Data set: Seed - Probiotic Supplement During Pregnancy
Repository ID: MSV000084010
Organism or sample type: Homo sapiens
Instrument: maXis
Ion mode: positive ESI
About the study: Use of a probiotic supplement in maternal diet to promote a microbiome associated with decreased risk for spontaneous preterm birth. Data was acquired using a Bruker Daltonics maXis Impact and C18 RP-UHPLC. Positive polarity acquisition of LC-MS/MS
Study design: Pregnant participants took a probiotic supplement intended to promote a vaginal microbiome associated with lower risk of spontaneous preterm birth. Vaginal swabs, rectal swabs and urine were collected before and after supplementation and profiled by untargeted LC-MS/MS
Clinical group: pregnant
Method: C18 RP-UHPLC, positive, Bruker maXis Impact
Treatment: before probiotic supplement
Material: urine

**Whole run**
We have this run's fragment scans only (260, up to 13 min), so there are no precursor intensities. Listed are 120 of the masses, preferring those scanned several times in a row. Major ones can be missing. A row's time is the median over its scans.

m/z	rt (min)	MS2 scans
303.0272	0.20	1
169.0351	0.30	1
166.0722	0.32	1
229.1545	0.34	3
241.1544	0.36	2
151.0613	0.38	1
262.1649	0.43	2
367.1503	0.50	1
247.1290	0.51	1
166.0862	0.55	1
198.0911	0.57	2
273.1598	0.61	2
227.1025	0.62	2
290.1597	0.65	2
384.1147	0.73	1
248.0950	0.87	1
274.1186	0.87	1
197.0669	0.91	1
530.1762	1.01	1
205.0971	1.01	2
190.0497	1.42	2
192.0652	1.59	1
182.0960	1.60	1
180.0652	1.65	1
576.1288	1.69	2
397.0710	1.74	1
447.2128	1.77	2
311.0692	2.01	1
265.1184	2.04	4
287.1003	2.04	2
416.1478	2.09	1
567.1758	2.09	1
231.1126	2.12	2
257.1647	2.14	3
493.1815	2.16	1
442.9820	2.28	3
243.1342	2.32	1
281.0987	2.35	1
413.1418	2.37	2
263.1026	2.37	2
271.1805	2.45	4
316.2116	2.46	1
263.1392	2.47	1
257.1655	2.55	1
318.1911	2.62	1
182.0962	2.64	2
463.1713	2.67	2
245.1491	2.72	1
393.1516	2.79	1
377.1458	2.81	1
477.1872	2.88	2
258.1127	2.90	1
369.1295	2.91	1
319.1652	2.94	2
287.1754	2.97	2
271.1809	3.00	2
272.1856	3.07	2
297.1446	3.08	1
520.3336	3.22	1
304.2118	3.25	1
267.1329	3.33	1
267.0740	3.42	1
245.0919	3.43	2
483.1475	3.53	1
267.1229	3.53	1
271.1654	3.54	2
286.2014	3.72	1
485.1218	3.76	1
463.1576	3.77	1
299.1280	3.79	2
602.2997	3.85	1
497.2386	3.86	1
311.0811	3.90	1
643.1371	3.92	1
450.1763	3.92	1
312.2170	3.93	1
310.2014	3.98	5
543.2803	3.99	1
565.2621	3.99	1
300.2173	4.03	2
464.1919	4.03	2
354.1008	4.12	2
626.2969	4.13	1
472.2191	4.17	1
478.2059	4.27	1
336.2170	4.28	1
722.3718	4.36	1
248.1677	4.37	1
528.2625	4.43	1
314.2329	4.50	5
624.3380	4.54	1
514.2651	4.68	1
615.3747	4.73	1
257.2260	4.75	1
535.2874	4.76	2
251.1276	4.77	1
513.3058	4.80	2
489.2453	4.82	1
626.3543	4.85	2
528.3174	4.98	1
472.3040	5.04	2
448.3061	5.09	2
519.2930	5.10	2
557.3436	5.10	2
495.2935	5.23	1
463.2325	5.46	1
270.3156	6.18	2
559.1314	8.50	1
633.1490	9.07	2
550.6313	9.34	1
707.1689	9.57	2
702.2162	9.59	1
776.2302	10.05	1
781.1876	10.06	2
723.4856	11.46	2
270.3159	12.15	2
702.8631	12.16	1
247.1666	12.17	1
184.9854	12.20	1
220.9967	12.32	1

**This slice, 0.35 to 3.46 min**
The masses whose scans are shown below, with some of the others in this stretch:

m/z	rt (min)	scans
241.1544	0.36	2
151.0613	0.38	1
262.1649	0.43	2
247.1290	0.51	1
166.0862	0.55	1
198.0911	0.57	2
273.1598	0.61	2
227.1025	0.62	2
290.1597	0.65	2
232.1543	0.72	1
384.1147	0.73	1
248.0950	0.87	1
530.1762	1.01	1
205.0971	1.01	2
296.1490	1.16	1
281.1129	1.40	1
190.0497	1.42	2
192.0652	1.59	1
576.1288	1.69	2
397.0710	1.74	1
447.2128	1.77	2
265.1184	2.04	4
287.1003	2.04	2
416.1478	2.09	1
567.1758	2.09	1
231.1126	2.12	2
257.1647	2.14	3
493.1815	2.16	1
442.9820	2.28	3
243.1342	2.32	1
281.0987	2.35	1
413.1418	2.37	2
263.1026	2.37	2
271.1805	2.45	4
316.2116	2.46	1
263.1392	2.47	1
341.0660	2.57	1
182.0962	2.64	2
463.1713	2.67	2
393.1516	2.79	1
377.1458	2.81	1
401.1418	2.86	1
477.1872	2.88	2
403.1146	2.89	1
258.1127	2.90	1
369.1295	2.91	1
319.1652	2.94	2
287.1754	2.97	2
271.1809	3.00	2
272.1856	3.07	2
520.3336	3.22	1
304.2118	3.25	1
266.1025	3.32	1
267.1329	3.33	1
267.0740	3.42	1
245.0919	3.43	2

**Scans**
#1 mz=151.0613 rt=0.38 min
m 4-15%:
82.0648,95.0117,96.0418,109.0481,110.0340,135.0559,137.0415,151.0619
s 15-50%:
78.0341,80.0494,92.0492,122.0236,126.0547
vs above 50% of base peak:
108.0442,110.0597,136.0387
Ion C6H7N4O+, likely [M+H]+ of C6H6N4O; structure open.

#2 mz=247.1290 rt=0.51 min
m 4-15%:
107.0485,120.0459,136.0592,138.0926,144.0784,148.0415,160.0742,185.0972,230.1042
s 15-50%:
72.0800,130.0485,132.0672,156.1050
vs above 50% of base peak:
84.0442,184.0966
[M+H]+ of C10H18N2O5; best candidate, uncertain: gamma-glutamylvaline, CC(C)C(NC(=O)CCC(N)C(=O)O)C(=O)O.
Structure candidates for C10H18N2O5 [M+H]+, most likely first: 0.53 gamma-glutamylvaline, CC(C)C(NC(=O)CCC(N)C(=O)O)C(=O)O; 0.04 2-amino-5-[[(1S)-1-carboxybutyl]amino]-5-oxopentanoic acid, CCCC(NC(=O)CCC(N)C(=O)O)C(=O)O; 0.03 H-glu-val-oh, CC(C)C(NC(=O)C(N)CCC(=O)O)C(=O)O; 0.40 not listed
Annotated peaks: 72.0800 = C4H10N+ (loss of C6H9NO5); 84.0442 = C4H6NO+ (loss of C6H13NO4); 107.0485 = C7H7O+; 132.0672 = C8H8N2+•; 136.0592 = C4H10NO4+ (loss of C6H9NO); 184.0966 = C9H14NO3+ (loss of CH5NO2)

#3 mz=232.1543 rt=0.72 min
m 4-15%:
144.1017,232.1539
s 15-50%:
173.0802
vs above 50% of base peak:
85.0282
CAR 4:0, C11H21NO4, [M+H]+ (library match). Branching and the place of the chain on the backbone are not determined. Belongs to acylcarnitine.
Annotated peaks: 85.0282 = C4H5O2+ (loss of C7H17NO2); 144.1017 = C7H14NO2+ (loss of C4H8O2); 173.0802 = C8H13O4+ (loss of C3H9N); 232.1539 = C11H22NO4+ precursor

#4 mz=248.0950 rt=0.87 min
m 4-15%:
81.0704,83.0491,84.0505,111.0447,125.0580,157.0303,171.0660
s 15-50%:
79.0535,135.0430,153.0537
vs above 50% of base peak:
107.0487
Best ion formula, uncertain: C10H18NO4S+.
Annotated peaks: 79.0535 = C6H7+ (loss of C4H11NO4S); 81.0704 = C6H9+ (loss of C4H9NO4S); 83.0491 = C5H7O+ (loss of C5H11NO3S); 107.0487 = C7H7O+; 111.0447 = C6H7O2+ (loss of C4H11NO2S); 135.0430 = C8H7O2+; 153.0537 = C8H9O3+

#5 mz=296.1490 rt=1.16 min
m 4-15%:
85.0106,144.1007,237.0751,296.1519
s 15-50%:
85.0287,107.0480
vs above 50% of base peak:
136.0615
Ion formula C15H22NO5+; adduct and structure open. A better scan would help confirm this.

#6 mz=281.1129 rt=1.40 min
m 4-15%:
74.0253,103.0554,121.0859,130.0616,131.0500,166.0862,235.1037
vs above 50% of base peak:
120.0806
[M+H]+ of C13H16N2O5; best candidate, uncertain: beta-aspartyl-phenylalanine, NC(CC(=O)NC(Cc1ccccc1)C(=O)O)C(=O)O.
Structure candidates for C13H16N2O5 [M+H]+, most likely first: 0.54 beta-aspartyl-phenylalanine, NC(CC(=O)NC(Cc1ccccc1)C(=O)O)C(=O)O; 0.06 Asp-Phe, NC(CC(=O)O)C(=O)NC(Cc1ccccc1)C(=O)O; 0.40 not listed
Annotated peaks: 120.0806 = C8H10N+ (loss of C5H7NO5); 166.0862 = C9H12NO2+ (loss of C4H5NO3)

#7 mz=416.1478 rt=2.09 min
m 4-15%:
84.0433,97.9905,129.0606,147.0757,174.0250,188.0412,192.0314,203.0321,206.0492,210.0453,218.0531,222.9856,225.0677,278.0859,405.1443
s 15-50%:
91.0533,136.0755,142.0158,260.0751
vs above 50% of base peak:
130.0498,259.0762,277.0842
By mass alone: 147.0757 C5H11N2O3+, 136.0755 C8H10NO+, 130.0498 C5H8NO3+. Possible markers: 136.0755 (tyrosine immonium).

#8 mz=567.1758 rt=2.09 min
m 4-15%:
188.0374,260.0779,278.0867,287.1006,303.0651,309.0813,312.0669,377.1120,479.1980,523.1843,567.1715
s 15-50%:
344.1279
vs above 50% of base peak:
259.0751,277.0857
Formula candidates: C24H31N4O10S+ 0.08.

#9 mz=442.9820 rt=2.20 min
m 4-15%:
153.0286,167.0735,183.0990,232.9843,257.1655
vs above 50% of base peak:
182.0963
Likely inorganic or metal-containing ion. A better scan would help confirm this.

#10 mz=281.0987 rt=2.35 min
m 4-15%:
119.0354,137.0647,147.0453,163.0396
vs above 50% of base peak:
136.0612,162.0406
[M+H]+ of C10H12N6O4; best candidate, uncertain: 3-hydroxy-2-(7H-purin-6-ylcarbamoylamino)butanoic acid, CC(O)C(NC(=O)Nc1ncnc2nc[nH]c12)C(=O)O.
Structure candidates for C10H12N6O4 [M+H]+, most likely first: 0.64 3-hydroxy-2-(7H-purin-6-ylcarbamoylamino)butanoic acid, CC(O)C(NC(=O)Nc1ncnc2nc[nH]c12)C(=O)O; 0.36 not listed
Annotated peaks: 119.0354 = C5H3N4+ (loss of C5H10N2O4); 136.0612 = C5H6N5+ (loss of C5H7NO4); 162.0406 = C6H4N5O+ (loss of C4H9NO3)

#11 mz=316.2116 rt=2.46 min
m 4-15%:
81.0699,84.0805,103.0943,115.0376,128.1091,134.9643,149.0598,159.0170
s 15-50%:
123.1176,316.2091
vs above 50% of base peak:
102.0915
A weak lead: CAR 9:1;O, C16H29NO5, [M+H]+. A better scan would help confirm this.
Annotated peaks: 81.0699 = C6H9+; 84.0805 = C5H10N+; 102.0915 = C5H12NO+; 149.0598 = C9H9O2+; 316.2091 = C16H30NO5+ precursor

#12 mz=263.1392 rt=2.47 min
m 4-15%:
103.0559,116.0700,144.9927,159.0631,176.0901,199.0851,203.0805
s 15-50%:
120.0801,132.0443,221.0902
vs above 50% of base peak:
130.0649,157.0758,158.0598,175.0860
Best ion formula, uncertain: C14H19N2O3+.
Annotated peaks: 116.0700 = C5H10NO2+ (loss of C9H9NO); 120.0801 = C8H10N+ (loss of C6H9NO3); 130.0649 = C9H8N+ (loss of C5H11NO3); 132.0443 = C8H6NO+ (loss of C6H13NO2); 157.0758 = C10H9N2+ (loss of C4H10O3); 158.0598 = C10H8NO+ (loss of C4H11NO2); 175.0860 = C10H11N2O+ (loss of C4H8O2); 203.0805 = C11H11N2O2+ (loss of C3H8O)

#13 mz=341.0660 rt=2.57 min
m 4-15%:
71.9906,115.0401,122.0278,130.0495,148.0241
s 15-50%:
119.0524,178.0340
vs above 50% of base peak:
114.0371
[M+H]+ of C11H20N2O4S3; best candidate, uncertain: Thujan-3-ol, CC(=O)NC(CSC(S)=NCCCC[S+](C)[O-])C(=O)O. Class: Carboxylic acids and derivatives.
Structure candidates for C11H20N2O4S3 [M+H]+, most likely first: 0.64 Thujan-3-ol, CC(=O)NC(CSC(S)=NCCCC[S+](C)[O-])C(=O)O; 0.36 not listed
Annotated peaks: 71.9906 = C2H2NS+; 114.0371 = C5H8NS+; 119.0524 = C5H11OS+; 130.0495 = C5H8NO3+; 148.0241 = C5H10NS2+ (loss of C6H11NO4S)

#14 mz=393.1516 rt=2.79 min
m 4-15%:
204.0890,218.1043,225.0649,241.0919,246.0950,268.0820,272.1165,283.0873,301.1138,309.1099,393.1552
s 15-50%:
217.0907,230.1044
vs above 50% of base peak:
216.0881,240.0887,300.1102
[M+H]+ of C16H20N6O6; best candidate, uncertain: COC(=O)NC(C(=O)OC)C(O)Cc1c(C)nc2n(C)c3nc[nH]c3c(=O)n12. Class: Carboxylic acids and derivatives.
Structure candidates for C16H20N6O6 [M+H]+, most likely first: 0.65 COC(=O)NC(C(=O)OC)C(O)Cc1c(C)nc2n(C)c3nc[nH]c3c(=O)n12; 0.03 COC(=O)NC(CC(O)c1c(C)nc2n(C)c3nc[nH]c3c(=O)n12)C(=O)OC (in silico); 0.32 not listed
Annotated peaks: 216.0881 = C10H10N5O+ (loss of C6H11NO5); 218.1043 = C12H14N2O2+•; 225.0649 = C13H9N2O2+ (loss of C3H12N4O4); 230.1044 = C13H14N2O2+•; 240.0887 = C14H12N2O2+•; 309.1099 = C15H13N6O2+; 393.1552 = C16H21N6O6+ precursor

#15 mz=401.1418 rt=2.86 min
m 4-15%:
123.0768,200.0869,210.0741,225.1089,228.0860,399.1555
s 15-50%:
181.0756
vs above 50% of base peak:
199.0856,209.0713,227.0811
Best ion formula, uncertain: C16H26NaO10+. A better scan would help confirm this. Much of the strong signal is not assigned to this ion.

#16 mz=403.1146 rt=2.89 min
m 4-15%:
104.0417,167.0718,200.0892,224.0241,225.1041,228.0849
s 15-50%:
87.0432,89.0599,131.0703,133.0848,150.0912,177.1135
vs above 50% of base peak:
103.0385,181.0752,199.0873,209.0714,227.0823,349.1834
Ion C19H19N2O8+, likely [M+H]+ of C19H18N2O8; structure open. A better scan would help confirm this.
Structure candidates for C19H18N2O8 [M+H]+, most likely first: 0.12 Cc1nc(C(=O)OC2OC(C(=O)O)C(O)C(O)C2O)cc2c1[nH]c1ccccc12 (in silico); 0.88 not listed
Annotated peaks: 87.0432 = C4H7O2+; 89.0599 = C4H9O2+; 103.0385 = C4H7O3+; 131.0703 = C6H11O3+; 150.0912 = C9H12NO+; 167.0718 = C12H9N+•; 177.1135 = C11H15NO+•; 181.0752 = C12H9N2+; 209.0714 = C13H9N2O+ (loss of C6H10O7)

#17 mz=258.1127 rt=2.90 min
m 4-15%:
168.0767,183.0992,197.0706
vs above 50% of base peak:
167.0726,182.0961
Ion C15H16NO3+, likely [M+H]+ of C15H15NO3; structure open.
Structure candidates for C15H15NO3 [M+H]+, most likely first: 0.16 2-(1-phenyl-1-pyridin-2-ylethoxy)acetic acid, CC(OCC(=O)O)(c1ccccc1)c1ccccn1; 0.84 not listed
Annotated peaks: 167.0726 = C12H9N+•; 182.0961 = C13H12N+ (loss of C2H4O3)

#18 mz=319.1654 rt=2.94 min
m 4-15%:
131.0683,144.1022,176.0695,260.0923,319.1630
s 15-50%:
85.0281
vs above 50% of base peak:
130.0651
[M+H]+ of C17H22N2O4; best candidate, uncertain: C[N+](C)(C)CC(CC(=O)[O-])OC(=O)Cc1c[nH]c2ccccc12. Class: Indoles and derivatives.
Structure candidates for C17H22N2O4 [M+H]+, most likely first: 0.64 C[N+](C)(C)CC(CC(=O)[O-])OC(=O)Cc1c[nH]c2ccccc12; 0.36 not listed
Annotated peaks: 85.0281 = C4H5O2+; 130.0651 = C9H8N+ (loss of C8H15NO4); 144.1022 = C7H14NO2+ (loss of C10H9NO2); 176.0695 = C10H10NO2+ (loss of C7H13NO2); 319.1630 = C17H23N2O4+ precursor

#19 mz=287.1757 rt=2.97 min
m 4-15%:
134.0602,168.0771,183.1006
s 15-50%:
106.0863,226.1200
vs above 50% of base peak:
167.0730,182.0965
Likely CC(OCC[N+](C)(C)[O-])(c1ccccc1)c1ccccn1 (C17H22N2O2, [M+H]+). Class: Benzene and substituted derivatives.
Structure candidates for C17H22N2O2 [M+H]+, most likely first: 0.72 CC(OCC[N+](C)(C)[O-])(c1ccccc1)c1ccccn1; 0.28 not listed
Annotated peaks: 106.0863 = C4H12NO2+ (piece *OCC[N+](C)(C)[O-]); 134.0602 = C8H8NO+ (loss of C9H15NO); 167.0730 = C12H9N+•; 182.0965 = C13H12N+ (piece *C(C)(c1ccccc1)c1ccccn1)

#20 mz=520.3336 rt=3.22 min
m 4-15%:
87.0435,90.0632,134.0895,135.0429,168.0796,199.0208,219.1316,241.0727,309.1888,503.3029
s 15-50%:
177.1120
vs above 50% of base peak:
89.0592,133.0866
Best ion formula, uncertain: C22H50NO12+. Another ion of the same compound would help confirm this.

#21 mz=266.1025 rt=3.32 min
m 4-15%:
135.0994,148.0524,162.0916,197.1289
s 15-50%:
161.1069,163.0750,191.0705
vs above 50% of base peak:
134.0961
Ion C13H16NO5+, likely [M+H]+ of C13H15NO5; structure open.
Structure candidates for C13H15NO5 [M+H]+, most likely first: 0.15 COc1ccc(C=CC(=O)NCC(=O)O)cc1OC (in silico); 0.85 not listed
Annotated peaks: 134.0961 = C9H12N+ (loss of C4H4O5); 162.0916 = C10H12NO+ (loss of C3H4O4); 163.0750 = C10H11O2+ (loss of C3H5NO3); 191.0705 = C11H11O3+ (loss of C2H5NO2)

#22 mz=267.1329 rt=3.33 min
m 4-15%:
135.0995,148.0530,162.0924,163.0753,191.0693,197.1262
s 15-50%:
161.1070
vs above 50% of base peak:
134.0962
Ion C13H19N2O4+, likely [M+H]+ of C13H18N2O4; structure open. A better scan would help confirm this.
Structure candidates for C13H18N2O4 [M+H]+, most likely first: 0.16 CC(=O)NC(CCCCn1cccc1C=O)C(=O)O (in silico); 0.84 not listed
Annotated peaks: 134.0962 = C9H12N+ (loss of C4H7NO4); 161.1070 = C10H13N2+ (loss of C3H6O4); 163.0753 = C10H11O2+ (loss of C3H8N2O2); 191.0693 = C11H11O3+ (loss of C2H8N2O)

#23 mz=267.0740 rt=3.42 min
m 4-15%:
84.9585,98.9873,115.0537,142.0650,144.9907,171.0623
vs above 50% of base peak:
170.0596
Best ion formula, uncertain: C13H12N2NaO3+.
Structure candidates for C13H12N2O3 [M+Na]+, most likely first: 0.15 2-[3-(1H-indol-2-yl)prop-2-enoylamino]acetic acid, O=C(O)CNC(=O)C=Cc1cc2ccccc2[nH]1; 0.05 Indolyl-3-acryloylglycine, O=C(O)CNC(=O)C=Cc1c[nH]c2ccccc12; 0.80 not listed
Annotated peaks: 115.0537 = C9H7+ (loss of C4H5N2NaO3); 142.0650 = C10H8N+ (loss of C3H4NNaO3); 170.0596 = C11H8NO+ (loss of C2H4NNaO2)

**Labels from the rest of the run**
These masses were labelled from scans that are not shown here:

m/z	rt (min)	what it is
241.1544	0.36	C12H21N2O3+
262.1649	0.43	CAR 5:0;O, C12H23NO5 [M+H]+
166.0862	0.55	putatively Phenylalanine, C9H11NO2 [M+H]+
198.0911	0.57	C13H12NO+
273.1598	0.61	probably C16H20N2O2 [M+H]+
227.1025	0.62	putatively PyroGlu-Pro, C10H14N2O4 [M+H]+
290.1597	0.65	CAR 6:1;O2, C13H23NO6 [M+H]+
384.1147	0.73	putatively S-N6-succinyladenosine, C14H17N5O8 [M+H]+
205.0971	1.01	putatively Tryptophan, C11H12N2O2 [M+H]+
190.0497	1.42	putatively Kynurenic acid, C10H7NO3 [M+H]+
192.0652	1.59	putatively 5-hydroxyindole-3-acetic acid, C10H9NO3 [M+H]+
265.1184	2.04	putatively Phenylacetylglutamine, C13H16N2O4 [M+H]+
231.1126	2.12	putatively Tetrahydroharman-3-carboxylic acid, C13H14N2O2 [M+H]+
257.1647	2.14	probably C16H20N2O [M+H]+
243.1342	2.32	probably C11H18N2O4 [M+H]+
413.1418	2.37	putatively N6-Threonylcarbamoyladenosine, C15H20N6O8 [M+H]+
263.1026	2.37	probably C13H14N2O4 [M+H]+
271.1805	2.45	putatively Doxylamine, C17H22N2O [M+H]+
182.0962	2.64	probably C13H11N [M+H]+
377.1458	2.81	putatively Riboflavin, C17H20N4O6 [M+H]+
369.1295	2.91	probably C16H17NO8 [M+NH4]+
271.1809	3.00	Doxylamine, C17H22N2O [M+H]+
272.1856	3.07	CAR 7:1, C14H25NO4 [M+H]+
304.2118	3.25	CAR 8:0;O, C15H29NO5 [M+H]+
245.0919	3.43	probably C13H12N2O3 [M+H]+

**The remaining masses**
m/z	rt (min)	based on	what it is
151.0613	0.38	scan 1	probably C6H6N4O [M+H]+
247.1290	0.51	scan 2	tentatively gamma-glutamylvaline, C10H18N2O5 [M+H]+
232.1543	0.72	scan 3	putatively CAR 4:0, C11H21NO4 [M+H]+
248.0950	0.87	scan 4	tentatively C10H18NO4S+
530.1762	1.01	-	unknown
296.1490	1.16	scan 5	probably C15H22NO5+
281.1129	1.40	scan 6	tentatively beta-aspartyl-phenylalanine, C13H16N2O5 [M+H]+
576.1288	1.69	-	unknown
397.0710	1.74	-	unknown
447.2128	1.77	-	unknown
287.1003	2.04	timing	probably [M+Na]+ of the molecule that gives 265.1184 (putatively Phenylacetylglutamine)
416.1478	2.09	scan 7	unknown
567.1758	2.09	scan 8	unknown
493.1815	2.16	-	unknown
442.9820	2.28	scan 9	probably an inorganic or metal-containing ion
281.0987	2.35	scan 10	tentatively 3-hydroxy-2-(7H-purin-6-ylcarbamoylamino)butanoic acid, C10H12N6O4 [M+H]+
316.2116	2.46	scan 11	tentatively CAR 9:1;O, C16H29NO5 [M+H]+
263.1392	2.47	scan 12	tentatively C14H19N2O3+
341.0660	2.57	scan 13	tentatively Thujan-3-ol, C11H20N2O4S3 [M+H]+
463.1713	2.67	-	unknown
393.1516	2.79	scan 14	tentatively COC(=O)NC(C(=O)OC)C(O)Cc1c(C)nc2n(C)c3nc[nH]c3c(=O)n12, C16H20N6O6 [M+H]+
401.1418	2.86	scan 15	tentatively C16H26NaO10+ (the spectrum may be mixed)
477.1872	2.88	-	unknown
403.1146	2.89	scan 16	probably C19H18N2O8 [M+H]+
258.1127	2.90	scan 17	probably C15H15NO3 [M+H]+
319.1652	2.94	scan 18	tentatively C[N+](C)(C)CC(CC(=O)[O-])OC(=O)Cc1c[nH]c2ccccc12, C17H22N2O4 [M+H]+
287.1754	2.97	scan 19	likely CC(OCC[N+](C)(C)[O-])(c1ccccc1)c1ccccn1, C17H22N2O2 [M+H]+
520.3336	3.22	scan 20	tentatively C22H50NO12+
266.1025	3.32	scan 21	probably C13H15NO5 [M+H]+
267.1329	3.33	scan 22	probably C13H18N2O4 [M+H]+
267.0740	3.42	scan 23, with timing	probably [M+Na]+ of the molecule that gives 245.0919 (C13H12N2O3)

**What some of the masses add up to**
- At 2.04 min, 2 masses probably come from one molecule, putatively Phenylacetylglutamine (C13H16N2O4): 265.1184 [M+H]+ and 287.1003 [M+Na]+.
- At 3.43 min, 2 masses probably come from one molecule, C13H12N2O3: 245.0919 [M+H]+ and 267.0740 [M+Na]+.